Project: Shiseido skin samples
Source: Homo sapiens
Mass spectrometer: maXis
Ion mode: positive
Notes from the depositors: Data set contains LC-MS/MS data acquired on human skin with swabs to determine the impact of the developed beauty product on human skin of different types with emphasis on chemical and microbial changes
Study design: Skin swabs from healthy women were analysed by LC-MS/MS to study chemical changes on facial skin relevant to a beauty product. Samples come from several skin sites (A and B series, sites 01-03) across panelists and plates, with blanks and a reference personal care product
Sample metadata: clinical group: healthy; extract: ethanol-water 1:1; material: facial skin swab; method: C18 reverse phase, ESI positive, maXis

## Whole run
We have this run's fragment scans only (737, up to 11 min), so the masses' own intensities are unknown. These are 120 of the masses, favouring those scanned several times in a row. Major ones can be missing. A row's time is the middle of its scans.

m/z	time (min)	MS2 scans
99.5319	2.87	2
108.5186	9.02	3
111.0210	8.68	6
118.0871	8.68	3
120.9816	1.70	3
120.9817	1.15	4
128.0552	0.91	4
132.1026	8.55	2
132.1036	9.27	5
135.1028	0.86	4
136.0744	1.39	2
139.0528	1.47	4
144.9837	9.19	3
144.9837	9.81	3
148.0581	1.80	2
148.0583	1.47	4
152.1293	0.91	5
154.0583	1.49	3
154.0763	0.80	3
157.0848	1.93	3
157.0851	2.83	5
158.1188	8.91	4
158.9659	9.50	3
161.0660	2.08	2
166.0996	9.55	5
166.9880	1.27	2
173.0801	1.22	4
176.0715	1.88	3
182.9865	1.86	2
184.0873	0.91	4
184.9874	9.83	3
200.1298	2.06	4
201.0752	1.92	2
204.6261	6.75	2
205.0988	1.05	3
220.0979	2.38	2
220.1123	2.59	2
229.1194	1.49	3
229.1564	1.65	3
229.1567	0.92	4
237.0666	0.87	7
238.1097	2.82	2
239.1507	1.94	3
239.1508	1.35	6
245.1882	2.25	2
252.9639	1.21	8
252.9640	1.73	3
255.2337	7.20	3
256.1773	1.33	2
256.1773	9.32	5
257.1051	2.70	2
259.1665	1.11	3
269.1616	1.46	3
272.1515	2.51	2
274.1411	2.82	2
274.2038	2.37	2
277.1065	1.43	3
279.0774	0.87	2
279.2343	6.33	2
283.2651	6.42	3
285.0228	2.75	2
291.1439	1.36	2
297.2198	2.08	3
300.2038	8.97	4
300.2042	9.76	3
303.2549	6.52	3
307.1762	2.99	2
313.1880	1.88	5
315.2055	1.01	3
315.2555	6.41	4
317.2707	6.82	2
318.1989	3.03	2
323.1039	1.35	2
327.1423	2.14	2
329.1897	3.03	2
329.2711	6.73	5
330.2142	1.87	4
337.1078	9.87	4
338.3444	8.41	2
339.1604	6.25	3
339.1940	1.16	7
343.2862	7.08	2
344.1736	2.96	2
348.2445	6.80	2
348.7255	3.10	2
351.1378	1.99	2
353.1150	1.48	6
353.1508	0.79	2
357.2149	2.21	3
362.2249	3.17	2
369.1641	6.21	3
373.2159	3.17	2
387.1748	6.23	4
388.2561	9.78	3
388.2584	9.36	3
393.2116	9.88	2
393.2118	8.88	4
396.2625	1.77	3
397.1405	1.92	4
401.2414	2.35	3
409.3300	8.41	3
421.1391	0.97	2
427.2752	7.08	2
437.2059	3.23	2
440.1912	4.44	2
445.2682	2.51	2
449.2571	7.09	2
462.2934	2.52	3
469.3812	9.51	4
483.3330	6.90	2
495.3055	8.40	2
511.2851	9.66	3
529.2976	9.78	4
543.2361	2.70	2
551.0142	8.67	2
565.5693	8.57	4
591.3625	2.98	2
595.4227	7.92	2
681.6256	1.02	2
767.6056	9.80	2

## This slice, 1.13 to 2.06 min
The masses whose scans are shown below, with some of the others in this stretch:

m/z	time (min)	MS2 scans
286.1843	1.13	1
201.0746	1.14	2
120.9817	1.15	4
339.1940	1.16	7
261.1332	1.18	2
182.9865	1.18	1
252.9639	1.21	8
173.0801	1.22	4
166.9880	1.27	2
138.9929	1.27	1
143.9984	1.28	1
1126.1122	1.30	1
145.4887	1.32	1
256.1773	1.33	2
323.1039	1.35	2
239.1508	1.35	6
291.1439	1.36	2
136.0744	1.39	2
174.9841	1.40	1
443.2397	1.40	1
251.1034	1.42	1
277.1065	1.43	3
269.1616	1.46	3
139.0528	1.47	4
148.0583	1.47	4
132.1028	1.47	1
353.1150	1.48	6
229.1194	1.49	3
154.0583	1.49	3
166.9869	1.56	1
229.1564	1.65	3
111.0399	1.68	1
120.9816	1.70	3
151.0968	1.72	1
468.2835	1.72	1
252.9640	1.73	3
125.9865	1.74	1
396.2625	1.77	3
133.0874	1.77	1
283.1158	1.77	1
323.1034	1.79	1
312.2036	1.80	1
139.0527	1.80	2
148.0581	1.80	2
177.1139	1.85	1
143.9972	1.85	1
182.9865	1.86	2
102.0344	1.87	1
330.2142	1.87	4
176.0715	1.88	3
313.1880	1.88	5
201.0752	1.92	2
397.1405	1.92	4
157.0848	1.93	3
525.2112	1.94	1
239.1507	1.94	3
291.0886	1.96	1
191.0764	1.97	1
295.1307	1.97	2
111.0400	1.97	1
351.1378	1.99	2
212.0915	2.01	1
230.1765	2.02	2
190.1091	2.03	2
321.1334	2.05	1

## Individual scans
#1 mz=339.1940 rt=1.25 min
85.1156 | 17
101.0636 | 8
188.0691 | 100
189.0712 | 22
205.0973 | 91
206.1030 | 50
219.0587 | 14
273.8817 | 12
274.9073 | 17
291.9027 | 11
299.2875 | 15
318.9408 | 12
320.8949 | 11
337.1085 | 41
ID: Formula: undetermined. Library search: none.

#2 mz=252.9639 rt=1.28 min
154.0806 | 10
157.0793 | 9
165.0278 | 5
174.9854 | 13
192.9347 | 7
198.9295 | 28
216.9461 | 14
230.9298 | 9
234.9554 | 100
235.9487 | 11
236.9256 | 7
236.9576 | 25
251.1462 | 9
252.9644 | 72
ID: Likely inorganic or metal-containing ion. Estimated probability 0.80.

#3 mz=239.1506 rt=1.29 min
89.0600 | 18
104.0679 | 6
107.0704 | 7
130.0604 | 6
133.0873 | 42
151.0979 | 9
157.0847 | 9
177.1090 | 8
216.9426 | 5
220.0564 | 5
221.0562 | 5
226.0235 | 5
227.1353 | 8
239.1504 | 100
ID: Likely pentaethylene glycol, OCCOCCOCCOCCOCCO or a close isomer (C10H22O6, [M+H]+). Estimated probability 0.74.
Candidates for C10H22O6 [M+H]+, with the chance of each: pentaethylene glycol, OCCOCCOCCOCCOCCO: 0.45; not listed: 0.55
Assigned peaks: m/z 89.0600 C4H9O2+; m/z 107.0704 C4H11O3+; m/z 133.0873 C6H13O3+; m/z 151.0979 C6H15O4+; m/z 157.0847 C8H13O3+; m/z 239.1504 precursor

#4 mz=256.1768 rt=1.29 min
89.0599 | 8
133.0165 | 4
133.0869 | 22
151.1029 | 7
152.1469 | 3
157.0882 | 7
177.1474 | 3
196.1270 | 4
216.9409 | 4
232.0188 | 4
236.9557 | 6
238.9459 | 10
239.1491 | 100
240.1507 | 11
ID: Elutes with scan 3, and the two masses fit one molecule, C10H22O6, as [M+H]+ there and [M+NH4]+ here. Likely pentaethylene glycol, OCCOCCOCCOCCOCCO (C10H22O6, [M+NH4]+). A better scan would help confirm this. Estimated probability 0.82.
Candidates for C10H22O6 [M+NH4]+, with the chance of each: pentaethylene glycol, OCCOCCOCCOCCOCCO: 0.82; not listed: 0.18
Assigned peaks: m/z 89.0599 C4H9O2+; m/z 133.0869 C6H13O3+; m/z 239.1491 C10H23O6+

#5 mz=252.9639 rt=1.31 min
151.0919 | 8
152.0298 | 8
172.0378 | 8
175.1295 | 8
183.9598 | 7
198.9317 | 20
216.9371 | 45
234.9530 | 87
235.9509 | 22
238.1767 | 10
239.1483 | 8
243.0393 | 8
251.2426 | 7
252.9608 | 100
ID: Likely inorganic or metal-containing ion. Estimated probability 0.80.

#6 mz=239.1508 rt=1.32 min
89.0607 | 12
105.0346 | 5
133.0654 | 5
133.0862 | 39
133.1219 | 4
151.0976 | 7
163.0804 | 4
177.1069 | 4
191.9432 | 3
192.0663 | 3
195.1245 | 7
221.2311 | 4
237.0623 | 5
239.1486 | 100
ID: Likely pentaethylene glycol, OCCOCCOCCOCCOCCO (C10H22O6, [M+H]+). A better scan would help confirm this. Estimated probability 0.83.
Candidates for C10H22O6 [M+H]+, with the chance of each: pentaethylene glycol, OCCOCCOCCOCCOCCO: 0.83; not listed: 0.17
Assigned peaks: m/z 89.0607 C4H9O2+; m/z 105.0346 C7H5O+; m/z 133.0862 C6H13O3+; m/z 133.1219 C7H17O2+; m/z 151.0976 C6H15O4+; m/z 195.1245 C8H19O5+; m/z 239.1486 precursor

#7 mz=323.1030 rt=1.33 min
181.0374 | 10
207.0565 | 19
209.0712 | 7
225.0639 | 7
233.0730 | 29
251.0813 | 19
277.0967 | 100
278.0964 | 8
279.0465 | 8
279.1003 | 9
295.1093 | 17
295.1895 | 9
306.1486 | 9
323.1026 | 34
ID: Ion formula probably C18H15N2O4+. A better scan would help confirm this. Estimated probability 0.73.
Candidates for C18H14N2O4 [M+H]+, with the chance of each: CC(C(=O)O)N1C(=O)c2ccccc2N2C(=O)c3ccccc3C21 (in silico): 0.12; not listed: 0.88
Assigned peaks: m/z 207.0565 C13H7N2O+; m/z 209.0712 C13H9N2O+; m/z 225.0639 C13H9N2O2+; m/z 233.0730 C15H9N2O+; m/z 251.0813 C15H11N2O2+; m/z 277.0967 C17H13N2O2+; m/z 295.1093 C17H15N2O3+; m/z 323.1026 precursor

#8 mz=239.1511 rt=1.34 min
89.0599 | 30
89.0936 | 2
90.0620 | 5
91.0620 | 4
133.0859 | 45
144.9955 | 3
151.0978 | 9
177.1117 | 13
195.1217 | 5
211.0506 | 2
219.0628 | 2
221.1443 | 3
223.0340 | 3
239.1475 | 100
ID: Likely pentaethylene glycol, OCCOCCOCCOCCOCCO (C10H22O6, [M+H]+). A better scan would help confirm this. Estimated probability 0.83.
Candidates for C10H22O6 [M+H]+, with the chance of each: pentaethylene glycol, OCCOCCOCCOCCOCCO: 0.83; not listed: 0.17
Assigned peaks: m/z 89.0599 C4H9O2+; m/z 133.0859 C6H13O3+; m/z 151.0978 C6H15O4+; m/z 177.1117 C8H17O4+; m/z 195.1217 C8H19O5+; m/z 239.1475 precursor

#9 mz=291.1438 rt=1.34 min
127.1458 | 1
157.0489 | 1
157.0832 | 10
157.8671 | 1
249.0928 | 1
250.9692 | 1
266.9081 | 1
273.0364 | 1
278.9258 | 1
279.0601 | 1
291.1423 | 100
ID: C11H24NaO7+; most likely C11H24O7 as [M+Na]+. No structure assigned. Another ion of the same compound would help confirm this. Estimated probability 0.71.
Assigned peaks: m/z 157.0832 C6H14NaO3+; m/z 249.0928 C8H18NaO7+; m/z 291.1423 precursor

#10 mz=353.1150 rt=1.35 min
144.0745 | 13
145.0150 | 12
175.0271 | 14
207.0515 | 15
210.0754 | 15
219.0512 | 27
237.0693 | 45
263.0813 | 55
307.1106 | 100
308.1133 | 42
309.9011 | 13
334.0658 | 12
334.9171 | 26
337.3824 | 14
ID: Ion formula probably C19H17N2O5+. A better scan would help confirm this. Estimated probability 0.77.
Assigned peaks: m/z 145.0150 C5H5O5+; m/z 210.0754 C10H12NO4+; m/z 263.0813 C16H11N2O2+; m/z 307.1106 C18H15N2O3+

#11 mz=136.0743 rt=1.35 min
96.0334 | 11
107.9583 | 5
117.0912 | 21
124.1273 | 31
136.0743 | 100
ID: Ion formula probably C8H10NO+. A better scan would help confirm this.

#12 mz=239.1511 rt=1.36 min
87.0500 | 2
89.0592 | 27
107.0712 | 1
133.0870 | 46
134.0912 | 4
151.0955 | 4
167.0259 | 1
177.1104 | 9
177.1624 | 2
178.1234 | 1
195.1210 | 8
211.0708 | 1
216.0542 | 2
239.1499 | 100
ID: Likely pentaethylene glycol, OCCOCCOCCOCCOCCO (C10H22O6, [M+H]+). Estimated probability 0.88.
Candidates for C10H22O6 [M+H]+, with the chance of each: pentaethylene glycol, OCCOCCOCCOCCOCCO: 0.88; not listed: 0.12
Assigned peaks: m/z 89.0592 C4H9O2+; m/z 133.0870 C6H13O3+; m/z 151.0955 C6H15O4+; m/z 177.1104 C8H17O4+; m/z 195.1210 C8H19O5+; m/z 239.1499 precursor

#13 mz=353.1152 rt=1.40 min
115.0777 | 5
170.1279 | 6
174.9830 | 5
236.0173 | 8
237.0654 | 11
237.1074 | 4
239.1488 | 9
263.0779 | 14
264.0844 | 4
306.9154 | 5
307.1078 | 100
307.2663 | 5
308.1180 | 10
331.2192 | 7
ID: Ion formula probably C19H17N2O5+. A better scan would help confirm this. Estimated probability 0.74.
Assigned peaks: m/z 237.0654 C14H9N2O2+; m/z 264.0844 C13H14NO5+; m/z 307.1078 C18H15N2O3+

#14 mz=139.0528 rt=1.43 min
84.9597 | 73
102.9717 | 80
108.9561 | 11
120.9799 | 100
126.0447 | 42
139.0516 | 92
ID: Likely inorganic or metal-containing ion. Estimated probability 0.80.

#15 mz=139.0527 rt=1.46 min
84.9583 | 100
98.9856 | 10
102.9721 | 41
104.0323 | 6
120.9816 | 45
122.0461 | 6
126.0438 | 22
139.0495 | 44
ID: Likely inorganic or metal-containing ion. Estimated probability 0.80.

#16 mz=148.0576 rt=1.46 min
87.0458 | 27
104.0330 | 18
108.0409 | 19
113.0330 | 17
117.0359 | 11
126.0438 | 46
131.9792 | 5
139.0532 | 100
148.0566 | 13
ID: Low-mass fragments fit 104.0330 C3H6NO3+, 87.0458 C4H7O2+. Formula: undetermined. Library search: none.

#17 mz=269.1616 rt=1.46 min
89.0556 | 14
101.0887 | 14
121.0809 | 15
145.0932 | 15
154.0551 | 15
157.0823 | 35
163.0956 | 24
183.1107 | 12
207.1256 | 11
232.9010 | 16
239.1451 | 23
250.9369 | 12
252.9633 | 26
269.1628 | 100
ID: Ion formula probably C11H25O7+. A better scan would help confirm this. Some main peaks are unassigned, so the spectrum may be mixed.

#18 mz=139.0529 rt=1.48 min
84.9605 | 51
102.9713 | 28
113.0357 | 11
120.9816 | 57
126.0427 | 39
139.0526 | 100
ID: Likely inorganic or metal-containing ion. Estimated probability 0.80.

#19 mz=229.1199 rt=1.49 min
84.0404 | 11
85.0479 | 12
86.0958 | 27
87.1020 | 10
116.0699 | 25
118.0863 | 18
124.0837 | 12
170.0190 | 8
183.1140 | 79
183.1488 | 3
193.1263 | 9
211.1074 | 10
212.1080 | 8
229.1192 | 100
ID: C10H17N2O4+; most likely C10H16N2O4 as [M+H]+. No structure assigned. A better scan would help confirm this. Estimated probability 0.87.
Candidates for C10H16N2O4 [M+H]+, with the chance of each: Pyroglutamylvaline, CC(C)C(NC(=O)C1CCC(=O)N1)C(=O)O: 0.28; 3-(3,6-dioxo-5-propan-2-ylpiperazin-2-yl)propanoic acid, CC(C)C1NC(=O)C(CCC(=O)O)NC1=O: 0.10; not listed: 0.62
Assigned peaks: m/z 86.0958 C5H12N+; m/z 116.0699 C5H10NO2+; m/z 118.0863 C5H12NO2+; m/z 183.1140 C9H15N2O2+; m/z 211.1074 C10H15N2O3+; m/z 229.1192 precursor

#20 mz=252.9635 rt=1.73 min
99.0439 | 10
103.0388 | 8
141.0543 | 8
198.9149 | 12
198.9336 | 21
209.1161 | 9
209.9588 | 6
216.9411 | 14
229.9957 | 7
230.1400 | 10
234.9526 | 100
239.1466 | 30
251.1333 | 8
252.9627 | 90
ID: Likely inorganic or metal-containing ion. A better scan would help confirm this. Estimated probability 0.77.

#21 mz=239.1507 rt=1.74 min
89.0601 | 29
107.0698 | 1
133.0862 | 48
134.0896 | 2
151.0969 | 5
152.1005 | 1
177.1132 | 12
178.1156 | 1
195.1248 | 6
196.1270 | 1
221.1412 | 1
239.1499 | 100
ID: Likely pentaethylene glycol, OCCOCCOCCOCCOCCO (C10H22O6, [M+H]+). Estimated probability 0.89. Likely class: Organooxygen compounds.
Candidates for C10H22O6 [M+H]+, with the chance of each: pentaethylene glycol, OCCOCCOCCOCCOCCO: 0.89; not listed: 0.11
Assigned peaks: m/z 89.0601 C4H9O2+; m/z 133.0862 C6H13O3+; m/z 151.0969 C6H15O4+; m/z 177.1132 C8H17O4+; m/z 195.1248 C8H19O5+; m/z 239.1499 precursor

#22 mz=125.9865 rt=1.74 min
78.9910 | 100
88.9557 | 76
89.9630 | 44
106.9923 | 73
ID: Ion formula probably C3H6Cl2N+. A better scan would help confirm this. Some main peaks are unassigned, so the spectrum may be mixed.

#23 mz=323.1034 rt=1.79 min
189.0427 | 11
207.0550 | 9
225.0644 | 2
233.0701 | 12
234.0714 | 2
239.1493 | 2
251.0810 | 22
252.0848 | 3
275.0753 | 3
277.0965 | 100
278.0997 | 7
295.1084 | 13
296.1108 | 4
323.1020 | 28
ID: Mass differences fit CO to 295.1084, CH2O2 to 277.0965. Formula: undetermined. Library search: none.

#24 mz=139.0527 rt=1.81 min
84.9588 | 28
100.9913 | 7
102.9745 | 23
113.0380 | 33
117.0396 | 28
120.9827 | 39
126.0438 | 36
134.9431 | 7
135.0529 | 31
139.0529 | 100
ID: Likely inorganic or metal-containing ion. A better scan would help confirm this. Estimated probability 0.78.

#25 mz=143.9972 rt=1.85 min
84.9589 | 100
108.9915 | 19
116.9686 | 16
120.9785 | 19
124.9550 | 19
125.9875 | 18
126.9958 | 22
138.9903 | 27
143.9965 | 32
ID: Ion formula probably C3H8Cl2NO+. A better scan would help confirm this. Estimated probability 0.65.
Candidates for C3H7Cl2NO [M+H]+, with the chance of each: 2-amino-1,1-dichloropropan-1-ol, CC(N)C(O)(Cl)Cl: 0.26; 1-amino-1,1-dichloropropan-2-ol, CC(O)C(N)(Cl)Cl: 0.05; not listed: 0.69
Assigned peaks: m/z 84.9589 CH3Cl2+; m/z 125.9875 C3H6Cl2N+; m/z 143.9965 precursor

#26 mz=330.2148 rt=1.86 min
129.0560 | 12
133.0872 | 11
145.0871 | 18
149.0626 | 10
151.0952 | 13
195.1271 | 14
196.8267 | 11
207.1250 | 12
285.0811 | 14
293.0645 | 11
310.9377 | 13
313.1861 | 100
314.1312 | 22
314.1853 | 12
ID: Mass differences fit NH3 to 313.1861. Formula: undetermined. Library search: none.

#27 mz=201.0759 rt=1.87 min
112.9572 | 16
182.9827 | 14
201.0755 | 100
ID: Likely inorganic or metal-containing ion. A better scan would help confirm this. Estimated probability 0.78.

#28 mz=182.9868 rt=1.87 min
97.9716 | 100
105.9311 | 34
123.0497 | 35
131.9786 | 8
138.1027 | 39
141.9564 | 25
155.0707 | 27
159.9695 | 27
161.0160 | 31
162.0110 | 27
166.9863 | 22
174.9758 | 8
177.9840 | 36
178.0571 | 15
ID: Likely inorganic or metal-containing ion. A better scan would help confirm this. Estimated probability 0.75.

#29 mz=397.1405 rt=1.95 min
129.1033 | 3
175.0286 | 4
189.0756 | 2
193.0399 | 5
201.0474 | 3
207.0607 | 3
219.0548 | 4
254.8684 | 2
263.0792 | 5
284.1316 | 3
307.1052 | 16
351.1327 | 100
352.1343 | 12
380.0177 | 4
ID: Mass differences fit CH2O2 to 351.1327. Formula candidates: C21H21N2O6+ 0.75. If right, neutral C21H20N2O6, [M+H]+. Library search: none.

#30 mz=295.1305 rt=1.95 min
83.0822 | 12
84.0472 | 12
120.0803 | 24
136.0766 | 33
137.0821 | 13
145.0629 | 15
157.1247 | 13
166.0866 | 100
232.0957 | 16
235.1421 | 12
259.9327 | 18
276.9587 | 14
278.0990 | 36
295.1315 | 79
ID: [M+H]+ of C14H18N2O5; best candidate, uncertain: Glutamylphenylalanine, NC(CCC(=O)NC(Cc1ccccc1)C(=O)O)C(=O)O. Estimated probability 0.67.
Candidates for C14H18N2O5 [M+H]+, with the chance of each: Glutamylphenylalanine, NC(CCC(=O)NC(Cc1ccccc1)C(=O)O)C(=O)O: 0.67; 4-amino-4-[(1-carboxy-2-phenylethyl)carbamoyl]butanoic acid, NC(CCC(=O)O)C(=O)NC(Cc1ccccc1)C(=O)O: 0.04; not listed: 0.29
Assigned peaks: m/z 120.0803 C8H10N+; m/z 136.0766 C8H10NO+; m/z 166.0866 C9H12NO2+; m/z 232.0957 C13H14NO3+; m/z 295.1315 precursor

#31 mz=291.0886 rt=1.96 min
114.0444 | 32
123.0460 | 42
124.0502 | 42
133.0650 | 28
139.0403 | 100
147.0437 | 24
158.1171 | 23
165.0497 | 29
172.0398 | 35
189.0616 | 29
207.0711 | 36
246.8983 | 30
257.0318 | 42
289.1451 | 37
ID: Tentatively epicatechin, Oc1cc(O)c2c(c1)OC(c1ccc(O)c(O)c1)C(O)C2 or a related isomer (C15H14O6, [M+H]+).

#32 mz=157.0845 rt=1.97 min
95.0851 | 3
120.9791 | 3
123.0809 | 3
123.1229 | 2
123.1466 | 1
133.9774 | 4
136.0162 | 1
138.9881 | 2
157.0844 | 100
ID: Ion formula probably C6H14NaO3+. A better scan would help confirm this.

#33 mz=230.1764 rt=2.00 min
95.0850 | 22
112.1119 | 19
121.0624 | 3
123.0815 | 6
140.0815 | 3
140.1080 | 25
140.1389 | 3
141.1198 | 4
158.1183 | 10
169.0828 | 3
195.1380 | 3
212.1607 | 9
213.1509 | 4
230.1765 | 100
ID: C12H24NO3+; most likely C12H23NO3 as [M+H]+. No structure assigned. Estimated probability 0.86.
Assigned peaks: m/z 95.0850 C7H11+; m/z 112.1119 C7H14N+; m/z 123.0815 C8H11O+; m/z 140.1080 C8H14NO+; m/z 158.1183 C8H16NO2+; m/z 195.1380 C12H19O2+; m/z 213.1509 C12H21O3+; m/z 230.1765 precursor

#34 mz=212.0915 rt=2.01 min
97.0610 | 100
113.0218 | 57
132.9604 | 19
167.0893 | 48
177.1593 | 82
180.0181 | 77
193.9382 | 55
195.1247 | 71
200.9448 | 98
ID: Composition C8H15NNaO4+; not identified further. Another ion of the same compound would help confirm this.

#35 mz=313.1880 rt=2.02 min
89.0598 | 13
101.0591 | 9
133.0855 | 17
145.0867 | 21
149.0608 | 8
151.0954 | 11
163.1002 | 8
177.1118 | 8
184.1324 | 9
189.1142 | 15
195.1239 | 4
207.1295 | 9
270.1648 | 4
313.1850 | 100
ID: C13H29O8+; most likely C13H28O8 as [M+H]+. No structure assigned. Estimated probability 0.92. Likely class: Glycerolipids. A better scan would help confirm this.
Candidates for C13H28O8 [M+H]+, with the chance of each: OCCOCCOCCOCC(O)COCCOCCO (in silico): 0.09; pentaerythritol ethoxylate (3/4 EO/OH), OCCOCC(COCCO)(COCCO)COCCO: 0.05; OCCOCCOCCOCCOCC(O)COCCO (in silico): 0.03; not listed: 0.83
Assigned peaks: m/z 89.0598 C4H9O2+; m/z 101.0591 C5H9O2+; m/z 133.0855 C6H13O3+; m/z 145.0867 C7H13O3+; m/z 149.0608 C9H9O2+; m/z 151.0954 C6H15O4+; m/z 177.1118 C8H17O4+; m/z 195.1239 C8H19O5+; m/z 313.1850 precursor

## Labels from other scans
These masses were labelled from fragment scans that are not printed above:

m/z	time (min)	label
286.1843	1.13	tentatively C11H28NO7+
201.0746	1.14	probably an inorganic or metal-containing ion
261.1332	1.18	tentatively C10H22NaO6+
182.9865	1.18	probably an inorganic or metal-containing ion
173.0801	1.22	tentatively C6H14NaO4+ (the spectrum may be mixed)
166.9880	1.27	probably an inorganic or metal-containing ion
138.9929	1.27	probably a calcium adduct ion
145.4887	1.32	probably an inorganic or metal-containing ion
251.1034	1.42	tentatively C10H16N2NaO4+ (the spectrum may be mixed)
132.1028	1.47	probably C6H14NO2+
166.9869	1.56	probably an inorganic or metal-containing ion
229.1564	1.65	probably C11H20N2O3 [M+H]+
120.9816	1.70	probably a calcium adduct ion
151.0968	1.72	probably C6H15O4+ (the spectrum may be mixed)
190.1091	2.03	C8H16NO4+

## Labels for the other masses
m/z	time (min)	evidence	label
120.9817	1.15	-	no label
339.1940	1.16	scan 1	no label
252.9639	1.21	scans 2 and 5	probably an inorganic or metal-containing ion
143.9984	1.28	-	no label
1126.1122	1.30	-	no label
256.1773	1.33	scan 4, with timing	probably [M+NH4]+ of the molecule that gives 239.1508 (likely pentaethylene glycol or an isomer), usually a lab contaminant
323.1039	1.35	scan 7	tentatively C18H15N2O4+
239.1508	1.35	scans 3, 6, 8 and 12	likely pentaethylene glycol or an isomer, C10H22O6 [M+H]+, usually a lab contaminant
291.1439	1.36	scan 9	probably C11H24O7 [M+Na]+
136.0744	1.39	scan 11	tentatively C8H10NO+
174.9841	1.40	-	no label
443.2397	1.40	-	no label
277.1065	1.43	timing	probably [M+K]+ of the molecule that gives 239.1508 (likely pentaethylene glycol or an isomer), usually a lab contaminant
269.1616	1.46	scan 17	tentatively C11H25O7+ (the spectrum may be mixed)
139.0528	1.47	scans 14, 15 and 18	probably an inorganic or metal-containing ion
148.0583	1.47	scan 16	no label
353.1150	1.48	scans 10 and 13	tentatively C19H17N2O5+
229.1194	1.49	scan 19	probably C10H16N2O4 [M+H]+
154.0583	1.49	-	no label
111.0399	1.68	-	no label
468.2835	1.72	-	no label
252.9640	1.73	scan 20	probably an inorganic or metal-containing ion
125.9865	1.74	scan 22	tentatively C3H6Cl2N+ (the spectrum may be mixed)
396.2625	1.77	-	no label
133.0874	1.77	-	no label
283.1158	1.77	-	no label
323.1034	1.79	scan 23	no label
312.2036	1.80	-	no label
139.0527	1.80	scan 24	probably an inorganic or metal-containing ion, in a PEG-type series, so probably a contaminant
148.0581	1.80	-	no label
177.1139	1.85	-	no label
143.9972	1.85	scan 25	tentatively C3H8Cl2NO+
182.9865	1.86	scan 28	probably an inorganic or metal-containing ion
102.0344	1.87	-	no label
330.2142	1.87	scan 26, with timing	probably [M+NH4]+ of the molecule that gives 313.1880 (C13H28O8)
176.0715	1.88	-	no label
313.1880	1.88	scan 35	probably C13H28O8 [M+H]+
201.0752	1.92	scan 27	probably an inorganic or metal-containing ion
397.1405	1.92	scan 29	no label
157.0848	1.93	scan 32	tentatively C6H14NaO3+
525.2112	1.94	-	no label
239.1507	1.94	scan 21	likely pentaethylene glycol, C10H22O6 [M+H]+, usually a lab contaminant
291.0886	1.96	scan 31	tentatively epicatechin or an isomer, C15H14O6 [M+H]+
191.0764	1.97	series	likely a PEG-type polymer or detergent, one of a series 44.026 Da apart in neutral mass
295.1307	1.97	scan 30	tentatively Glutamylphenylalanine, C14H18N2O5 [M+H]+
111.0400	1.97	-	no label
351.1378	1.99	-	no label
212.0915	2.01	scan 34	probably C8H15NNaO4+
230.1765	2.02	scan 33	probably C12H23NO3 [M+H]+
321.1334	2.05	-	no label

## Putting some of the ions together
- At 1.35 min, 3 masses probably come from one molecule, likely pentaethylene glycol or an isomer (C10H22O6), usually a lab contaminant: 239.1508 [M+H]+, 256.1773 [M+NH4]+ and 277.1065 [M+K]+.
- At 1.88 min, 2 masses probably come from one molecule, C13H28O8: 313.1880 [M+H]+ and 330.2142 [M+NH4]+.